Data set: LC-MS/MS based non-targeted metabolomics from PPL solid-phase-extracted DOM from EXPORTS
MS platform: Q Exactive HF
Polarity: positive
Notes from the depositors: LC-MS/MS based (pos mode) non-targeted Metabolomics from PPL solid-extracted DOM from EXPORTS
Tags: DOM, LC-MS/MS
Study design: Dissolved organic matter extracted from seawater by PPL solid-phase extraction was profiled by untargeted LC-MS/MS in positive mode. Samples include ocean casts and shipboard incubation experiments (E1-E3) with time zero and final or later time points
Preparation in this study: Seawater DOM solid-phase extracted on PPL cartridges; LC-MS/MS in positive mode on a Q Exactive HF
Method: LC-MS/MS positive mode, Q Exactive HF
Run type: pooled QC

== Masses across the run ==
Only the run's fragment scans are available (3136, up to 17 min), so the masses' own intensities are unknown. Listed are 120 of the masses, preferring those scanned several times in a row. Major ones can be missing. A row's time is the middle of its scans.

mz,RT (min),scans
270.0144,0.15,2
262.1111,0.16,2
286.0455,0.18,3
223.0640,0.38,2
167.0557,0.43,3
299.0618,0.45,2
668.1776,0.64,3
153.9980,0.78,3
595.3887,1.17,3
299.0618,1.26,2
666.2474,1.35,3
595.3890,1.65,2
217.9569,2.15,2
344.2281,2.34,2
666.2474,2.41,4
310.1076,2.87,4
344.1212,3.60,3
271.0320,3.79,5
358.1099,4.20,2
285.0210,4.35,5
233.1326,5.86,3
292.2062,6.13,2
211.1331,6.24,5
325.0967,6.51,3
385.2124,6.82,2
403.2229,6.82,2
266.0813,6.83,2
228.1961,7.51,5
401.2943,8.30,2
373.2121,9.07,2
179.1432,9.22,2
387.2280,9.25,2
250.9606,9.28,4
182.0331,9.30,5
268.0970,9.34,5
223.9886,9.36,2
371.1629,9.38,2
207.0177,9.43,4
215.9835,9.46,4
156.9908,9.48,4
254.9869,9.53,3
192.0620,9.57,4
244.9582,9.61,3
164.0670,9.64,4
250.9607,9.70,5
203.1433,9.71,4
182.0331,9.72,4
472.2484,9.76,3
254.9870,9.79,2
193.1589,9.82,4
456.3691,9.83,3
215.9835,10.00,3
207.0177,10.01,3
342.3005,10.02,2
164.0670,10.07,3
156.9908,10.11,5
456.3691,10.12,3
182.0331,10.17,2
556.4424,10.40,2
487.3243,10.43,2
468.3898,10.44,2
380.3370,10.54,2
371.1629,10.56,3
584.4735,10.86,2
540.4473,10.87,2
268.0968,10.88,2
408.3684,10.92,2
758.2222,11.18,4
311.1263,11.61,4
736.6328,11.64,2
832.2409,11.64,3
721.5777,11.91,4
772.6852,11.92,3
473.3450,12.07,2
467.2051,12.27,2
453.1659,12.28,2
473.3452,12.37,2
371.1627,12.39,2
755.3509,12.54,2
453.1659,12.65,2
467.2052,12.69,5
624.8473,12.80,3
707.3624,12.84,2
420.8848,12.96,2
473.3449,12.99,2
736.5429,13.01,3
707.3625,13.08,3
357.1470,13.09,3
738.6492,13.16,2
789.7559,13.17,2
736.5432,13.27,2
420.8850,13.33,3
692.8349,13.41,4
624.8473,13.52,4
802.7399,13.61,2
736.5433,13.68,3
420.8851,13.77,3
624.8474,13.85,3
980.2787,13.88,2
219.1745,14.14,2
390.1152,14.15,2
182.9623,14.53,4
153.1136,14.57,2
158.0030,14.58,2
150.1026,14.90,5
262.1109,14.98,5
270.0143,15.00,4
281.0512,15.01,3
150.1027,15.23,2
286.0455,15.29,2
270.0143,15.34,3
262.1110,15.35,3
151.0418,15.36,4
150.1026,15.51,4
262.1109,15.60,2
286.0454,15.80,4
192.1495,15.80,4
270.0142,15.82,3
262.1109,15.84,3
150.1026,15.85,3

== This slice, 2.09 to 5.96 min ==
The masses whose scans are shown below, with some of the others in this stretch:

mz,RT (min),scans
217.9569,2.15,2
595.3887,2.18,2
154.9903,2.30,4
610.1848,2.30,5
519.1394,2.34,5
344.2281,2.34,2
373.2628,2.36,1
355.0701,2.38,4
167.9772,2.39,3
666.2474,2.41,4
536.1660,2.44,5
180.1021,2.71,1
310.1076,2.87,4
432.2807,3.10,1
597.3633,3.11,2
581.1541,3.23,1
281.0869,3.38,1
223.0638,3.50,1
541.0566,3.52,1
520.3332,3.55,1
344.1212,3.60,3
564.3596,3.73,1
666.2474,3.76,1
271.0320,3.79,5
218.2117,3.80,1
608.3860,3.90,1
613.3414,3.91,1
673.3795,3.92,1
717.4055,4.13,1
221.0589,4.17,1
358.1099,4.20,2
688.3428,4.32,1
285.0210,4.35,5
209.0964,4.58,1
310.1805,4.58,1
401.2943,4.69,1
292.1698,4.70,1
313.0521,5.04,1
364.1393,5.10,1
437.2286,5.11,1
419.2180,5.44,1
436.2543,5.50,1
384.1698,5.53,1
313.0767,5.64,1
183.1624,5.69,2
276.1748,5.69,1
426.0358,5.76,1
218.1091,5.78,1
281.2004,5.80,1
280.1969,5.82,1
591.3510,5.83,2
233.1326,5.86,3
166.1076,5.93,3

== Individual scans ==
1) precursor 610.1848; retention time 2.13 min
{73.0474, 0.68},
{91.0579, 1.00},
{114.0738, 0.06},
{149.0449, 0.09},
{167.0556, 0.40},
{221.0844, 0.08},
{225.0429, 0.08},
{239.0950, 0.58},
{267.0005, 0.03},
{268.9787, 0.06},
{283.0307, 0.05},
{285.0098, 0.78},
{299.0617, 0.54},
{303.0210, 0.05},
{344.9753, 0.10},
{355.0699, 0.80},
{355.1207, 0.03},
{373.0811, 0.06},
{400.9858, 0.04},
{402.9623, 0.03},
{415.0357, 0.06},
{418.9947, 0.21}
Reads as siloxane background ion. Confidence 0.95.

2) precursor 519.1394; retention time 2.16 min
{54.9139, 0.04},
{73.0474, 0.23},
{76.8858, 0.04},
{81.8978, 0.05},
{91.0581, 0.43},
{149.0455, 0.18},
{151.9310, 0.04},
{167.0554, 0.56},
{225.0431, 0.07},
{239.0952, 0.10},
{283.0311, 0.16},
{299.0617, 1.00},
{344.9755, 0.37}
Reads as siloxane background ion. Confidence 0.95.

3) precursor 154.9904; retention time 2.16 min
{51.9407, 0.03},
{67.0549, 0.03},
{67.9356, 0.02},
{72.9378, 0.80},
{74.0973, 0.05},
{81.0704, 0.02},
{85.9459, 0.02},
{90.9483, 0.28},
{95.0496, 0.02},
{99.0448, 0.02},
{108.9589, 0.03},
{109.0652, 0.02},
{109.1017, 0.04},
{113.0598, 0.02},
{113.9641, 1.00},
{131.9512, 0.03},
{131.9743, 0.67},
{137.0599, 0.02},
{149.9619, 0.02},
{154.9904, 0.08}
Reads as inorganic or metal-containing ion. Confidence 0.80.

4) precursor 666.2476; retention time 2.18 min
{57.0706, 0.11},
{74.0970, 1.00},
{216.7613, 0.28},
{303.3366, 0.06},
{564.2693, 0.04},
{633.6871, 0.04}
Low-mass fragments fit 74.0970 C4H12N+, 57.0706 C4H9+.

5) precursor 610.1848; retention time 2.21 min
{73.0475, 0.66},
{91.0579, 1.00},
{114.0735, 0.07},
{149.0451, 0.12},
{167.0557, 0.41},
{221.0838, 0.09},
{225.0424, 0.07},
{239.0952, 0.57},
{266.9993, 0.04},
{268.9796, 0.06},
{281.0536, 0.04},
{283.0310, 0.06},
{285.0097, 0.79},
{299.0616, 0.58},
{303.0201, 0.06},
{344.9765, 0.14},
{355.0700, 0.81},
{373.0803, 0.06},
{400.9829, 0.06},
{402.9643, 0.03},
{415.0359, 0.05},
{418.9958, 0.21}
Reads as siloxane background ion. Confidence 0.95.

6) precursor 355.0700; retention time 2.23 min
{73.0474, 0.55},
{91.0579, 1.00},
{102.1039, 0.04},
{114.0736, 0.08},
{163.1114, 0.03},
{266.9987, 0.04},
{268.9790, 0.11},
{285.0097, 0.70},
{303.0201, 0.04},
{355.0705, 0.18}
Reads as siloxane background ion. Confidence 0.95.

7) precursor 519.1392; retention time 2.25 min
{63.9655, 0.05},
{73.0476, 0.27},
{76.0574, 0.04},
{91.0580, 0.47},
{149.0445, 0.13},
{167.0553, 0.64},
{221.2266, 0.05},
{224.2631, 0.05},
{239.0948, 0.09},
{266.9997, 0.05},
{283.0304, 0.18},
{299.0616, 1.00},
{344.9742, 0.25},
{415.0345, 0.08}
Reads as siloxane background ion. Confidence 0.95.

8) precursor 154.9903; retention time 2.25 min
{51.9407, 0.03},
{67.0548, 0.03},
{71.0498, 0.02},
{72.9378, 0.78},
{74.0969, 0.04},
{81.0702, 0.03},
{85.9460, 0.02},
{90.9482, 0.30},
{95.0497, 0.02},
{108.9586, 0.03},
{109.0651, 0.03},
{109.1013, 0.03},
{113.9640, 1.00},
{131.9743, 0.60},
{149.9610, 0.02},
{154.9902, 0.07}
Reads as inorganic or metal-containing ion. Confidence 0.80.

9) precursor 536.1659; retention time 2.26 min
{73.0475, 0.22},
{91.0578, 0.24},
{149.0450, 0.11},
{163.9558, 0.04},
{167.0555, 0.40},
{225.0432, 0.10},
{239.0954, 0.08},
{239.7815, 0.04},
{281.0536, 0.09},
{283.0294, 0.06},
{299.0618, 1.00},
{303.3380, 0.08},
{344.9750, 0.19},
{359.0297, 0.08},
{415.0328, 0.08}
Reads as siloxane background ion. Confidence 0.95.

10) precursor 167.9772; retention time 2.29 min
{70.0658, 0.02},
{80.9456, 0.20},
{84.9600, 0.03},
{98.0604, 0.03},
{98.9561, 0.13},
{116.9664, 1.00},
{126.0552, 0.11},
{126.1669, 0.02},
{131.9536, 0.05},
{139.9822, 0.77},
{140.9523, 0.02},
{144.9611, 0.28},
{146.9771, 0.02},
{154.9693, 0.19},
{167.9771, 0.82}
Reads as inorganic or metal-containing ion. Confidence 0.80.

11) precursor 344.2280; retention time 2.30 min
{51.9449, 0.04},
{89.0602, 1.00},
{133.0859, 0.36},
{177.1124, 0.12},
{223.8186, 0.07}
Best structure, with high confidence: heptaethylene glycol, OCCOCCOCCOCCOCCOCCOCCO (C14H30O8, [M+NH4]+). Confidence 0.93.
Assigned peaks: 89.0602 C4H9O2+ (piece *CCOCCO); 133.0859 C6H13O3+ (piece *CCOCCOCCO); 177.1124 C8H17O4+ (piece *CCOCCOCCOCCO)
Possible structures for C14H30O8 [M+NH4]+ (probability): heptaethylene glycol, OCCOCCOCCOCCOCCOCCOCCO 0.93; not listed 0.07

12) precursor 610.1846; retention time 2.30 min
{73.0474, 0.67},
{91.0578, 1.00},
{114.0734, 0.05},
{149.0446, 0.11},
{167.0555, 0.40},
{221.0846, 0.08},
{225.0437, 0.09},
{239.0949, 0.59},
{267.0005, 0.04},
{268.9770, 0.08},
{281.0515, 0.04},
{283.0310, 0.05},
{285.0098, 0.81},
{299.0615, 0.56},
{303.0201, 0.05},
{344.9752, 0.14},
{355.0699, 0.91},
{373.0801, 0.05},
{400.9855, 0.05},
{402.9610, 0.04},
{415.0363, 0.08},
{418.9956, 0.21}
Reads as siloxane background ion. Confidence 0.95.

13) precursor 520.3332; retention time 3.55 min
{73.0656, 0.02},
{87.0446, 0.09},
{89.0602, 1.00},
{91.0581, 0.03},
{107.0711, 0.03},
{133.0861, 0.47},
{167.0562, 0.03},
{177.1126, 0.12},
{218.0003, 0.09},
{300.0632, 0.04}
Formula C22H46O12, ion [M+NH4]+. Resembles undecaethylene glycol (OCCOCCOCCOCCOCCOCCOCCOCCOCCOCCOCCO) but not peak for peak; possibly an isomer.
Assigned peaks: 73.0656 C4H9O+; 87.0446 C4H7O2+; 89.0602 C4H9O2+; 133.0861 C6H13O3+; 177.1126 C8H17O4+

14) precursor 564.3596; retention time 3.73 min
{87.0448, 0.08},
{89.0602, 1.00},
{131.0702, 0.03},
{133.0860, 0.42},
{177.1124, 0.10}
Tentative: dodecaethylene glycol (C24H50O13, [M+NH4]+), OCCOCCOCCOCCOCCOCCOCCOCCOCCOCCOCCOCCO, or a close isomer.
Assigned peaks: 87.0448 C4H7O2+; 89.0602 C4H9O2+; 131.0702 C6H11O3+; 133.0860 C6H13O3+; 177.1124 C8H17O4+

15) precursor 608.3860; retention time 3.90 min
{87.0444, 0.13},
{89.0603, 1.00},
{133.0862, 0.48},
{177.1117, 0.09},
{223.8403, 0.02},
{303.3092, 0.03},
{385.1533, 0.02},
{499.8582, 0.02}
Best structure, with high confidence: HO-PEG13-OH, OCCOCCOCCOCCOCCOCCOCCOCCOCCOCCOCCOCCOCCO (C26H54O14, [M+NH4]+). Confidence 0.97.
Assigned peaks: 87.0444 C4H7O2+; 89.0603 C4H9O2+ (piece *CCOCCO); 133.0862 C6H13O3+ (piece *CCOCCOCCO); 177.1117 C8H17O4+ (piece *CCOCCOCCOCCO)
Possible structures for C26H54O14 [M+NH4]+ (probability): HO-PEG13-OH, OCCOCCOCCOCCOCCOCCOCCOCCOCCOCCOCCOCCOCCO 0.97; not listed 0.03

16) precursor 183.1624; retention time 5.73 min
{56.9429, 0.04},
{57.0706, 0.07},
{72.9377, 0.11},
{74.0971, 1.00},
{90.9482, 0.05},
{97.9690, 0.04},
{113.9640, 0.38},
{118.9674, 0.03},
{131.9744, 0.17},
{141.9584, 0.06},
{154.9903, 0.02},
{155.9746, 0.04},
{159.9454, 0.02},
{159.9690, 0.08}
Low-mass fragments fit 74.0971 C4H12N+.

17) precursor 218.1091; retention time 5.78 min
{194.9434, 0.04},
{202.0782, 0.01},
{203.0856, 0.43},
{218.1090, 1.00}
Candidate ion formulas, none certain: C12H13FN3+ 0.56. If right, neutral C12H12FN3, [M+H]+.

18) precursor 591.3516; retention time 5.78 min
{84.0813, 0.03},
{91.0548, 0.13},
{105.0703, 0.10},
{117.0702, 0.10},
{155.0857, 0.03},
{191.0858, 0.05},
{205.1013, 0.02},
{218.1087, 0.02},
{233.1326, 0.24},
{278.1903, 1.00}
Low-mass fragments fit 117.0702 C9H9+, 105.0703 C8H9+, 91.0548 C7H7+.

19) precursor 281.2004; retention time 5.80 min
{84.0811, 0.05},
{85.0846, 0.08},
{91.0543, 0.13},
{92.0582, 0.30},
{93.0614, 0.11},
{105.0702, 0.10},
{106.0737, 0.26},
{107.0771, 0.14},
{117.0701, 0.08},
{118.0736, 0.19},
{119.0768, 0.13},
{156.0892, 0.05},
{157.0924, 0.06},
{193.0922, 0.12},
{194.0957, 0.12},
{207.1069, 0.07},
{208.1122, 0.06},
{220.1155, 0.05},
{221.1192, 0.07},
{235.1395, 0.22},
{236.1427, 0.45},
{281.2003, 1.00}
Losses from the precursor: C2H7N to 236.1427. Low-mass fragments fit 117.0701 C9H9+, 105.0702 C8H9+, 91.0543 C7H7+, 84.0811 C5H10N+.

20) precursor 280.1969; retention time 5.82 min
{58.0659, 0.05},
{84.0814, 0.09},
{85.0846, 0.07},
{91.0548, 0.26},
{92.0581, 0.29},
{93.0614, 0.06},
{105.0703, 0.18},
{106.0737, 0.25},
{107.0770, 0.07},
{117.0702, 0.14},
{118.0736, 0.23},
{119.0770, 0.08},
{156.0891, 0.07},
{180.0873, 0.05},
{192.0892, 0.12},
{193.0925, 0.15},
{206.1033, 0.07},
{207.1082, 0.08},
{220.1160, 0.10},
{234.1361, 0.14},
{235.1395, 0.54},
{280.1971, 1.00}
Tentative composition C20H24N+. The selected precursor is its M+2 isotope peak.

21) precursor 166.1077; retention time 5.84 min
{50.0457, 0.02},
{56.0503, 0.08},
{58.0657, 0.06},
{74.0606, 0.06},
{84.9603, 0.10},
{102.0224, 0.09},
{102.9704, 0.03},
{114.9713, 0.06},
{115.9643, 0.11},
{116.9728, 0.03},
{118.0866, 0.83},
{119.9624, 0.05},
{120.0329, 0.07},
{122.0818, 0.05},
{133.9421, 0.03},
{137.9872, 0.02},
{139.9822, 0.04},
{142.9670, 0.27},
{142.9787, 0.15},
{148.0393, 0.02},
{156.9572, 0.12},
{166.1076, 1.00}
Ion formula C6H16NO4+; adduct and structure open.

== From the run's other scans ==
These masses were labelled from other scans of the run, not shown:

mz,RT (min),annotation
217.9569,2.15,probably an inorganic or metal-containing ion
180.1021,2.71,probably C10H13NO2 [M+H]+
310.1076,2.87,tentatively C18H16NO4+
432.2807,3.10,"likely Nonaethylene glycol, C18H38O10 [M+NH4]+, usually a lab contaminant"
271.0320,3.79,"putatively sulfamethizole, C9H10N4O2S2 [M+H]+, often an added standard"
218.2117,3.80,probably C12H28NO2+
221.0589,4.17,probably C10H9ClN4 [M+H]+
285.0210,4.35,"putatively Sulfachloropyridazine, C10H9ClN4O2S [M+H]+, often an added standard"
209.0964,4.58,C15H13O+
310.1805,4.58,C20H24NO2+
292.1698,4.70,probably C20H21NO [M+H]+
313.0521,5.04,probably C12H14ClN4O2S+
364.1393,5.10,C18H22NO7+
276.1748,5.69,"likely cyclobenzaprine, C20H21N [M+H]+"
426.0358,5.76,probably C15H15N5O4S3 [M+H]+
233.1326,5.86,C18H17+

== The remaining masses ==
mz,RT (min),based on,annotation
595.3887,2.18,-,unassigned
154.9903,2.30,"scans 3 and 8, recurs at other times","probably an inorganic or metal-containing ion (perhaps background, or a peak's tail)"
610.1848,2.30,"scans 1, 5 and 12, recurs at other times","probably a siloxane background ion (perhaps background, or a peak's tail)"
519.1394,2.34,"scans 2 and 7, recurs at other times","probably a siloxane background ion (perhaps background, or a peak's tail)"
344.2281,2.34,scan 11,"heptaethylene glycol, C14H30O8 [M+NH4]+, usually a lab contaminant"
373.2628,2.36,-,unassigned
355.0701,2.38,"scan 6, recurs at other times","probably a siloxane background ion (perhaps background, or a peak's tail)"
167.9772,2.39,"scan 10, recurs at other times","probably an inorganic or metal-containing ion (perhaps background, or a peak's tail)"
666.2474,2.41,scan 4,unassigned
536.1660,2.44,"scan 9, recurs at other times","probably a siloxane background ion (perhaps background, or a peak's tail)"
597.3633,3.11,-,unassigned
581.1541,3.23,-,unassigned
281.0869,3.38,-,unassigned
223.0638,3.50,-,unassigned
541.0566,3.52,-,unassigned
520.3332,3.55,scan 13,"tentatively undecaethylene glycol or an isomer, C22H46O12 [M+NH4]+, usually a lab contaminant"
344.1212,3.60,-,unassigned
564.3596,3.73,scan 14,"tentatively dodecaethylene glycol or an isomer, C24H50O13 [M+NH4]+, usually a lab contaminant"
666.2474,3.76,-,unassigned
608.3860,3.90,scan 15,"HO-PEG13-OH, C26H54O14 [M+NH4]+, usually a lab contaminant"
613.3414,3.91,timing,"probably [M+Na]+ of the molecule that gives 608.3860 (HO-PEG13-OH), usually a lab contaminant"
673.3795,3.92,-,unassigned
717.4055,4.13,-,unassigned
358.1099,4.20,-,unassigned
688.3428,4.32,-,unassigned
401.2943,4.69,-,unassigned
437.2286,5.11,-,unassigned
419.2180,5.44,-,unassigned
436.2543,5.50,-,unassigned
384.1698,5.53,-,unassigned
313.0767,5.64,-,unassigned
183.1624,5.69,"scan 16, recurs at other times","unassigned (perhaps background, or a peak's tail)"
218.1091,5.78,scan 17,unassigned
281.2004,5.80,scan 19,unassigned
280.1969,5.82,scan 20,perhaps an isotope peak of C20H24N+
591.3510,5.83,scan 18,unassigned
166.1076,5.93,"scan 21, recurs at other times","probably C6H16NO4+ (perhaps background, or a peak's tail)"

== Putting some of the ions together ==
- At 3.90 min, 2 masses probably come from one molecule, HO-PEG13-OH (C26H54O14), usually a lab contaminant: 608.3860 [M+NH4]+ and 613.3414 [M+Na]+.